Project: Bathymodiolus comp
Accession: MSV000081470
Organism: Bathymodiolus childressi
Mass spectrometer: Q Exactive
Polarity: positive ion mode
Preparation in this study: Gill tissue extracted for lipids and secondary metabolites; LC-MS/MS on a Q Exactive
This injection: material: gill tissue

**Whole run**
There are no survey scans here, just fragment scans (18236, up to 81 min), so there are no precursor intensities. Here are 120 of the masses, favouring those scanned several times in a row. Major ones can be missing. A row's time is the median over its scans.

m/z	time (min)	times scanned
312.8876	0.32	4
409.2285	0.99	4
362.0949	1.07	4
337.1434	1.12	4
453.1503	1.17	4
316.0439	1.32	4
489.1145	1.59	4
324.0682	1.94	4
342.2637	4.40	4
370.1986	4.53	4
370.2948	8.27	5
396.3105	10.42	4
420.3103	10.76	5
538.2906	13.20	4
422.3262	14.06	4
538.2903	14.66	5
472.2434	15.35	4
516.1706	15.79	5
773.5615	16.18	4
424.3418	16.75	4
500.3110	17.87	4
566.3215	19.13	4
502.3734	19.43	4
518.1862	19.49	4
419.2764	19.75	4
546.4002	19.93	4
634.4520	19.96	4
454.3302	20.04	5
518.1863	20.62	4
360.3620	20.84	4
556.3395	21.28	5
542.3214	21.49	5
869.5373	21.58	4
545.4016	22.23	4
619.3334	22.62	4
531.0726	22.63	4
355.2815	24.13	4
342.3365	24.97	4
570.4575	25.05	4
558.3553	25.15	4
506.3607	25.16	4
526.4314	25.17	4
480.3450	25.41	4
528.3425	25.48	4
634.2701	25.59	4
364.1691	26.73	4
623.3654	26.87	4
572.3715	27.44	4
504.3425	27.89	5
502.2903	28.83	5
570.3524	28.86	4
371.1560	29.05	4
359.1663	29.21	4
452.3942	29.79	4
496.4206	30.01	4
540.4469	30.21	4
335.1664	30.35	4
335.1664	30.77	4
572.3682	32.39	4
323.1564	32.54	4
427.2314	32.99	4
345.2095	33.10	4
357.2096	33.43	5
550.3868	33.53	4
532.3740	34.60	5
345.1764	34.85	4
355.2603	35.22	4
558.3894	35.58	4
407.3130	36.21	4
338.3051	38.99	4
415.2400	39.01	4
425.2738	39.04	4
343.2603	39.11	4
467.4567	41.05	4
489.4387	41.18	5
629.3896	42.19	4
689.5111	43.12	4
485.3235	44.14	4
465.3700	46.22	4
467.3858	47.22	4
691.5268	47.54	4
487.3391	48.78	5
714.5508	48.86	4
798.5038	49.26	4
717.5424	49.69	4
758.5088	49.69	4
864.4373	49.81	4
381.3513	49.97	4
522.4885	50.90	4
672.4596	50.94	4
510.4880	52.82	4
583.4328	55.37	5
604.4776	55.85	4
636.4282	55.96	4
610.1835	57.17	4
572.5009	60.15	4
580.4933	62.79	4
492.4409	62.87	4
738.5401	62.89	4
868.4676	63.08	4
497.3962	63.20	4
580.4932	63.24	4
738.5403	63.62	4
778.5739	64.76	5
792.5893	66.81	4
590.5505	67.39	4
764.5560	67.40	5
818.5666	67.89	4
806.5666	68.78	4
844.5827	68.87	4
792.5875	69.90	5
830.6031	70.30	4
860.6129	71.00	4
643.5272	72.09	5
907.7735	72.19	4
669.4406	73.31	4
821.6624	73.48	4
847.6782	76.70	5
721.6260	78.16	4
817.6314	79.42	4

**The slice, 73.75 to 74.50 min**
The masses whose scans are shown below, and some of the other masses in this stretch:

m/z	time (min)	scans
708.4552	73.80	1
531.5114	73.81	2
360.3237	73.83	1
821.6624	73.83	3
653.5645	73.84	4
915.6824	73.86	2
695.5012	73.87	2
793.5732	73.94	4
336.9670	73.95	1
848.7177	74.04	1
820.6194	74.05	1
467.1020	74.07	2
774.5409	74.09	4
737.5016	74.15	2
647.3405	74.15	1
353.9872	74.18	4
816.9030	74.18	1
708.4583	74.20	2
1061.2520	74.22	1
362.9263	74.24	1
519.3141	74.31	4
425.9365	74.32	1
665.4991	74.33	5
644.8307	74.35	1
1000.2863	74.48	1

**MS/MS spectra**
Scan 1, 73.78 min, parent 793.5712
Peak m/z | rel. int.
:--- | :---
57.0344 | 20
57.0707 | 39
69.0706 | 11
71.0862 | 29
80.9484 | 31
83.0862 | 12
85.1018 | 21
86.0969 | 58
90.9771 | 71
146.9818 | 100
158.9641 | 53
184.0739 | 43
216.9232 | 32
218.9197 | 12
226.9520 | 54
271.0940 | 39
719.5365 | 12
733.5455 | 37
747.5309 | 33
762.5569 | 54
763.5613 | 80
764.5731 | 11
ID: Neutral losses: CH2O to 763.5613, C2H6O to 747.5309. Low-mass fragments fit 86.0969 C5H12N+, 85.1018 C6H13+, 83.0862 C6H11+, 71.0862 C5H11+, 69.0706 C5H9+. No confident formula. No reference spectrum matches.

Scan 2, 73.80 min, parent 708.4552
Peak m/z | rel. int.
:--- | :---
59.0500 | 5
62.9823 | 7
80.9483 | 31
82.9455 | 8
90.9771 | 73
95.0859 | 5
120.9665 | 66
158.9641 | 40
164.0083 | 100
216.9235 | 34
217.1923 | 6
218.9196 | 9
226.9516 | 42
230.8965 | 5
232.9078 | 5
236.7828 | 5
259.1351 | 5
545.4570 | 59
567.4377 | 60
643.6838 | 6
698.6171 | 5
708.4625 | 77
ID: Ion C37H68NNaO8P+, likely [M+Na]+ of C37H68NO8P; structure open.

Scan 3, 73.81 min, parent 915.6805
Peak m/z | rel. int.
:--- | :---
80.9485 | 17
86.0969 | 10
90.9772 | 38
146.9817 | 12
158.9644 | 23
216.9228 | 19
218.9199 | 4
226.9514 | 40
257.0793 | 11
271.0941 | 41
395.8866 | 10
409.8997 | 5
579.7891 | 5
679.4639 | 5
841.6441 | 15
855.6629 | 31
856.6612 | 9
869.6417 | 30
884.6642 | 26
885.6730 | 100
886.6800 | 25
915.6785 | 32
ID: Neutral losses: CH2O to 885.6730, C2H6O to 869.6417, C2H4O2 to 855.6629. Low-mass fragments fit 86.0969 C5H12N+. No confident formula. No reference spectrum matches.

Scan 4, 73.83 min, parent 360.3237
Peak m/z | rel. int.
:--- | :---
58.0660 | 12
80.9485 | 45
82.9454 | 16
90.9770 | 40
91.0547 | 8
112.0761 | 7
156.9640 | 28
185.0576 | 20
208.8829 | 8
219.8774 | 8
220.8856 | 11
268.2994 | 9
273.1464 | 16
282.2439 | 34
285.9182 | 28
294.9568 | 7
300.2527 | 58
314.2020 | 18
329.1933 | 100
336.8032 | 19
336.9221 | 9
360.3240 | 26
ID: Low-mass fragments fit 112.0761 C6H10NO+, 91.0547 C7H7+. No confident formula. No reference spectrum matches.

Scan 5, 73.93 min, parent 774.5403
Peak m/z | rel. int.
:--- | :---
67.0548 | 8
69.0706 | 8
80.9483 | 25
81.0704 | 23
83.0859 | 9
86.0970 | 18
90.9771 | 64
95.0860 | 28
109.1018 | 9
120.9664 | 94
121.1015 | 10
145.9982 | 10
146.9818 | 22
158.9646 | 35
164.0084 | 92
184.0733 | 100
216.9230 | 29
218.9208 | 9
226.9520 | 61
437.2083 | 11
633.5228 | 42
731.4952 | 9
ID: Tentative composition C43H78NNaO7P+. (p = 0.79). Class: Glycerophospholipids.
Assigned peaks: 67.0548: C5H7+; 69.0706: C5H9+; 81.0704: C6H9+; 83.0859: C6H11+; 86.0970: C5H12N+; 95.0860: C7H11+; 109.1018: C8H13+; 121.1015: C9H13+; 145.9982: C2H6NNaO3P+; 146.9818: C2H5NaO4P+; 164.0084: C2H8NNaO4P+; 437.2083: C21H35NaO6P+; 633.5228: C41H70NaO3+

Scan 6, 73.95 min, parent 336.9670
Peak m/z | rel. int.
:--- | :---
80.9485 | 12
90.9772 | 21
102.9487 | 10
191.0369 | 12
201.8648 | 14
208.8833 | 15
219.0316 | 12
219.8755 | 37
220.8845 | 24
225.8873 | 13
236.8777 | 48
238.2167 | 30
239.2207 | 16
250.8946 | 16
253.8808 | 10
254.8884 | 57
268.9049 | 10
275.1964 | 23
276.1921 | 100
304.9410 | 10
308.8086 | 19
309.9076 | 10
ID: Reads as inorganic or metal-containing ion. (p = 0.80)

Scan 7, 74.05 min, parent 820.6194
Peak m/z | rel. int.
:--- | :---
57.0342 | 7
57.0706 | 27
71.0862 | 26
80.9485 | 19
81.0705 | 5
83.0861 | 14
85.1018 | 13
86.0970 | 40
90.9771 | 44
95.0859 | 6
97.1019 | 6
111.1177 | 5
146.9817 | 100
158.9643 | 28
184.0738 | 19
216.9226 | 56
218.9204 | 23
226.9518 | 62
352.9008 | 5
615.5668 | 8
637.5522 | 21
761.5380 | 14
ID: Tentatively the lipid PC O-38:3 (C46H88NO7P, [M+Na]+).

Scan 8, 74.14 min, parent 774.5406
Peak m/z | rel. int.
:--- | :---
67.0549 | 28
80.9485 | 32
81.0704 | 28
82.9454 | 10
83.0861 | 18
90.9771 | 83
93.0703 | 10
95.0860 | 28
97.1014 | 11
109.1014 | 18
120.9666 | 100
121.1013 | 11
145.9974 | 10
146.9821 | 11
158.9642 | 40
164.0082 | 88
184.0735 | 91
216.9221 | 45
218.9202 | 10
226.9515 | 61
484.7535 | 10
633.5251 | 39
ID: Tentative composition C43H78NNaO7P+.

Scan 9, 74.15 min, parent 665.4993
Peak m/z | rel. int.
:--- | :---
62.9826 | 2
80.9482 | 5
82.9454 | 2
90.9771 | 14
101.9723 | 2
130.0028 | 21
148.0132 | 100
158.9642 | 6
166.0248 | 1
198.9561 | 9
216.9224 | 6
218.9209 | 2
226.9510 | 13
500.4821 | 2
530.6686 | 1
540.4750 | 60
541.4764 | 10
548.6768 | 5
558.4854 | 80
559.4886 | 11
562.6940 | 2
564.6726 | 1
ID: Tentative composition C36H71N2NaO5P+. This ion alone may not settle the call. (p = 0.73).
Assigned peaks: 148.0132: C2H8NNaO3P+; 540.4750: C34H63NNaO2+

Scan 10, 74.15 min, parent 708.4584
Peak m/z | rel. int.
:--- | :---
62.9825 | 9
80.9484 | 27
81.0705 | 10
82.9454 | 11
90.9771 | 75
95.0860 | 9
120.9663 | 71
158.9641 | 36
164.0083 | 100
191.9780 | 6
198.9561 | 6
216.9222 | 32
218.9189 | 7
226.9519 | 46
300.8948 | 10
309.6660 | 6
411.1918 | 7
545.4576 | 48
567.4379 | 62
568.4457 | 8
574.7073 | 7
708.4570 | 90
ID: Ion C37H68NNaO8P+, likely [M+Na]+ of C37H68NO8P; structure open.

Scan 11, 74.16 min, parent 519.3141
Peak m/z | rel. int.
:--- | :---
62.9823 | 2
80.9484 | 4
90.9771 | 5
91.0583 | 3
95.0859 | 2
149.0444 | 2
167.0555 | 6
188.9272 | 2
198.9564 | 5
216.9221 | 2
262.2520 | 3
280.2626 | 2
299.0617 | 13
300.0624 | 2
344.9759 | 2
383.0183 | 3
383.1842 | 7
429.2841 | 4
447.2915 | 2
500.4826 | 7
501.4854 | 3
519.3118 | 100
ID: Low-mass fragments fit 95.0859 C7H11+. No confident formula. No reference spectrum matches.

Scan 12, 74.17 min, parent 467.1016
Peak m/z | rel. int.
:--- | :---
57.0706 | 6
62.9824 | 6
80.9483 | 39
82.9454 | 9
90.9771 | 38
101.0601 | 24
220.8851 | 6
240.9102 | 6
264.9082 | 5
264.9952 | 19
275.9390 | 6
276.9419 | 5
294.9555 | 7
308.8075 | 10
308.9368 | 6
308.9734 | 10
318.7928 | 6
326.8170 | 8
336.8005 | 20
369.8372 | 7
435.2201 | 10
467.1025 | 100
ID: Reads as inorganic or metal-containing ion. (p = 0.80)

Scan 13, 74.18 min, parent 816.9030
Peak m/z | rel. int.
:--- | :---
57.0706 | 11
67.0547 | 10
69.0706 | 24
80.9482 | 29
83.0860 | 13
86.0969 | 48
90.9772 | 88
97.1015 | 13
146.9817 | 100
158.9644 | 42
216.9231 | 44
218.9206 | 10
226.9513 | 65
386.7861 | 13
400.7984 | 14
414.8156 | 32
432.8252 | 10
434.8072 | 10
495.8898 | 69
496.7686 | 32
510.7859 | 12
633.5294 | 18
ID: Low-mass fragments fit 97.1015 C7H13+, 86.0969 C5H12N+, 83.0860 C6H11+, 69.0706 C5H9+, 67.0547 C5H7+. No confident formula. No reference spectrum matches.

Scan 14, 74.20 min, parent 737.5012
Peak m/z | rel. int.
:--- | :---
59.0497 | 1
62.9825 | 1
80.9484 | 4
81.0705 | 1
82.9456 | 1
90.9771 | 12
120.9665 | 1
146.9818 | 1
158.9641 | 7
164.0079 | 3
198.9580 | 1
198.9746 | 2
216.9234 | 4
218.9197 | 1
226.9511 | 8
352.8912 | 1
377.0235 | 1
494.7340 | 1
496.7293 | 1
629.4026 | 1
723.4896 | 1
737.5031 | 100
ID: Low-mass fragments fit 81.0705 C6H9+, 59.0497 C3H7O+. No confident formula. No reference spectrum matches.

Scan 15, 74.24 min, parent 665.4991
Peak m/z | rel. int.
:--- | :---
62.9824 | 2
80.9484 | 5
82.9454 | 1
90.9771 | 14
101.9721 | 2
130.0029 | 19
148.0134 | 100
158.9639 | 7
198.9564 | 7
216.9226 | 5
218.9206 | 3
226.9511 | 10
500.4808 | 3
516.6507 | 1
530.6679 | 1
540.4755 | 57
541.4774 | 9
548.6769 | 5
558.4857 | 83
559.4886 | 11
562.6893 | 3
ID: Ion C36H71N2NaO5P+, likely [M+Na]+ of C36H71N2O5P; structure open. This ion alone may not settle the call. (p = 0.73).
Assigned peaks: 148.0134: C2H8NNaO3P+; 540.4755: C34H63NNaO2+

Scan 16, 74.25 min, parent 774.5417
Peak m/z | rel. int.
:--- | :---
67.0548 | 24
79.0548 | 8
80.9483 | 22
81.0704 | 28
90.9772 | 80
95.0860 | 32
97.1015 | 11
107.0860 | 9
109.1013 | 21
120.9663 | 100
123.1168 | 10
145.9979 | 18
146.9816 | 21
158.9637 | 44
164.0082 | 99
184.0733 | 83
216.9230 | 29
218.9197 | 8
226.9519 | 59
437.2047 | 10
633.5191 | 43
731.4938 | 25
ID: Tentative composition C43H78NNaO7P+.

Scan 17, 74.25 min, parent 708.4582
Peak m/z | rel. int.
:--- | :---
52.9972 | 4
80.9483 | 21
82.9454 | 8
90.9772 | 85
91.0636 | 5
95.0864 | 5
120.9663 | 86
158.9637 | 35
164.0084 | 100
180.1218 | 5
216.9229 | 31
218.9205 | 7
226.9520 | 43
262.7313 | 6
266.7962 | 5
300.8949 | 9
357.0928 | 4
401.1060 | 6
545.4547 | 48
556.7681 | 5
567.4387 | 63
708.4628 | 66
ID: Ion C37H68NNaO8P+, likely [M+Na]+ of C37H68NO8P; structure open.

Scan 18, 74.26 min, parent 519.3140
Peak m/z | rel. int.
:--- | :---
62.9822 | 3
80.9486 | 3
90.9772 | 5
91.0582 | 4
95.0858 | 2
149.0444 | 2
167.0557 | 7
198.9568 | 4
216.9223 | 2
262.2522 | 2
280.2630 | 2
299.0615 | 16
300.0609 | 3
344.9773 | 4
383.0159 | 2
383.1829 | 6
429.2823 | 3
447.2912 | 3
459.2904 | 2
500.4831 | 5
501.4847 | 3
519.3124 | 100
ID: Low-mass fragments fit 95.0858 C7H11+. No confident formula. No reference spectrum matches.

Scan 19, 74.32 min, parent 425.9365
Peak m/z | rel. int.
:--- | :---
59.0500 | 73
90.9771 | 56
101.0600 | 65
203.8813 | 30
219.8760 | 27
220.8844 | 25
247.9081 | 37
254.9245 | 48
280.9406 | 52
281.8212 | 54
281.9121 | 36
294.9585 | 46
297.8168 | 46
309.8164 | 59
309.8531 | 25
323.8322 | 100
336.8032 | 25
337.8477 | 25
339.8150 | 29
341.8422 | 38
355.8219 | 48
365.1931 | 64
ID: Reads as inorganic or metal-containing ion. (p = 0.80)

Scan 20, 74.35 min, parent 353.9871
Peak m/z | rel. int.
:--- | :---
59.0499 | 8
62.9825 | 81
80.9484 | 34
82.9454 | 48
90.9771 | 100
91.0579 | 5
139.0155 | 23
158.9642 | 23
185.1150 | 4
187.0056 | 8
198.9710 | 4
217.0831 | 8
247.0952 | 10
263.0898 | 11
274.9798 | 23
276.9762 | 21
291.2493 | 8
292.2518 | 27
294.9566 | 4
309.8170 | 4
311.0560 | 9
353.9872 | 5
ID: Reads as inorganic or metal-containing ion. (p = 0.80)

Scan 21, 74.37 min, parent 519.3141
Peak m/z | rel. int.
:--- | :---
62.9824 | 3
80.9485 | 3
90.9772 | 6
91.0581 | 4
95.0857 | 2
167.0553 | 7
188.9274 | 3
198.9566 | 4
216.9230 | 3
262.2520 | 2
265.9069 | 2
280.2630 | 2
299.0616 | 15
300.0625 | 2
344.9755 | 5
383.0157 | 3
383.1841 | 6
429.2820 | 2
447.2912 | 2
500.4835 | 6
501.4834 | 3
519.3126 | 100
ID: Low-mass fragments fit 95.0857 C7H11+. No confident formula. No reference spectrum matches.

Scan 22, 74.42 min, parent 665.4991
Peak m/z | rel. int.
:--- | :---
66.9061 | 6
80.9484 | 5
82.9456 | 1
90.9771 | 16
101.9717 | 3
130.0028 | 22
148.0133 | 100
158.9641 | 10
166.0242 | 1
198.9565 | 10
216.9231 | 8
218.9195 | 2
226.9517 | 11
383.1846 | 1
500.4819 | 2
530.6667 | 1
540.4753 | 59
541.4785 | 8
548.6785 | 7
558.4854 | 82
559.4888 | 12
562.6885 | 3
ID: Tentative composition C36H71N2NaO5P+. This ion alone may not settle the call. (p = 0.71).
Assigned peaks: 148.0133: C2H8NNaO3P+; 540.4753: C34H63NNaO2+

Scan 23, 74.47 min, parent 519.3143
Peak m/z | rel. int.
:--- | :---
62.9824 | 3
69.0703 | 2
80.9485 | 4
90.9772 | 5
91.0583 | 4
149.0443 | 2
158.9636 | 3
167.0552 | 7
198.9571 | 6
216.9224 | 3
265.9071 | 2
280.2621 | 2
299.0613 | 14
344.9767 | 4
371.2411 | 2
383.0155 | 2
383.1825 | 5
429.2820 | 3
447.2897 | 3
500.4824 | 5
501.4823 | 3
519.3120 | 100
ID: Low-mass fragments fit 69.0703 C5H9+. No confident formula. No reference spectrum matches.

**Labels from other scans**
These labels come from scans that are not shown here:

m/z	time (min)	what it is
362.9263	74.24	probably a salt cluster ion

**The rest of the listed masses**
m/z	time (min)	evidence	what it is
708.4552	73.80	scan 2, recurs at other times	probably C37H68NO8P [M+Na]+ (perhaps background, or a peak's tail)
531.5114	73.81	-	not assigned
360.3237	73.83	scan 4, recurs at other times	not assigned (perhaps background, or a peak's tail)
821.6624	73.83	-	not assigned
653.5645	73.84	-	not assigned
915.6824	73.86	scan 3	not assigned
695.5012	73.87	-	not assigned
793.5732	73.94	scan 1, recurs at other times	not assigned (perhaps background, or a peak's tail)
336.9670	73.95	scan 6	probably an inorganic or metal-containing ion
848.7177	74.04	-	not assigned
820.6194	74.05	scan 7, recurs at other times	tentatively PC O-38:3, C46H88NO7P [M+Na]+ (perhaps background, or a peak's tail)
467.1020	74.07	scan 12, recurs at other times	probably an inorganic or metal-containing ion (perhaps background, or a peak's tail)
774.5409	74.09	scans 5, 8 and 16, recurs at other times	tentatively C43H78NNaO7P+ (perhaps background, or a peak's tail)
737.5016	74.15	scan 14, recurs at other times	not assigned (perhaps background, or a peak's tail)
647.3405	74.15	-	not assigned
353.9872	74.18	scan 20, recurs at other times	probably an inorganic or metal-containing ion (perhaps background, or a peak's tail)
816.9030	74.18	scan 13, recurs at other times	not assigned (perhaps background, or a peak's tail)
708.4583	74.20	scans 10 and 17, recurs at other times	probably C37H68NO8P [M+Na]+ (perhaps background, or a peak's tail)
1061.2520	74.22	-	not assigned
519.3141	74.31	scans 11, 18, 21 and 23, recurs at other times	not assigned (perhaps background, or a peak's tail)
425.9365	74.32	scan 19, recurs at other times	probably an inorganic or metal-containing ion (perhaps background, or a peak's tail)
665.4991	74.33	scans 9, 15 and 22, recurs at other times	probably C36H71N2O5P [M+Na]+ (perhaps background, or a peak's tail)
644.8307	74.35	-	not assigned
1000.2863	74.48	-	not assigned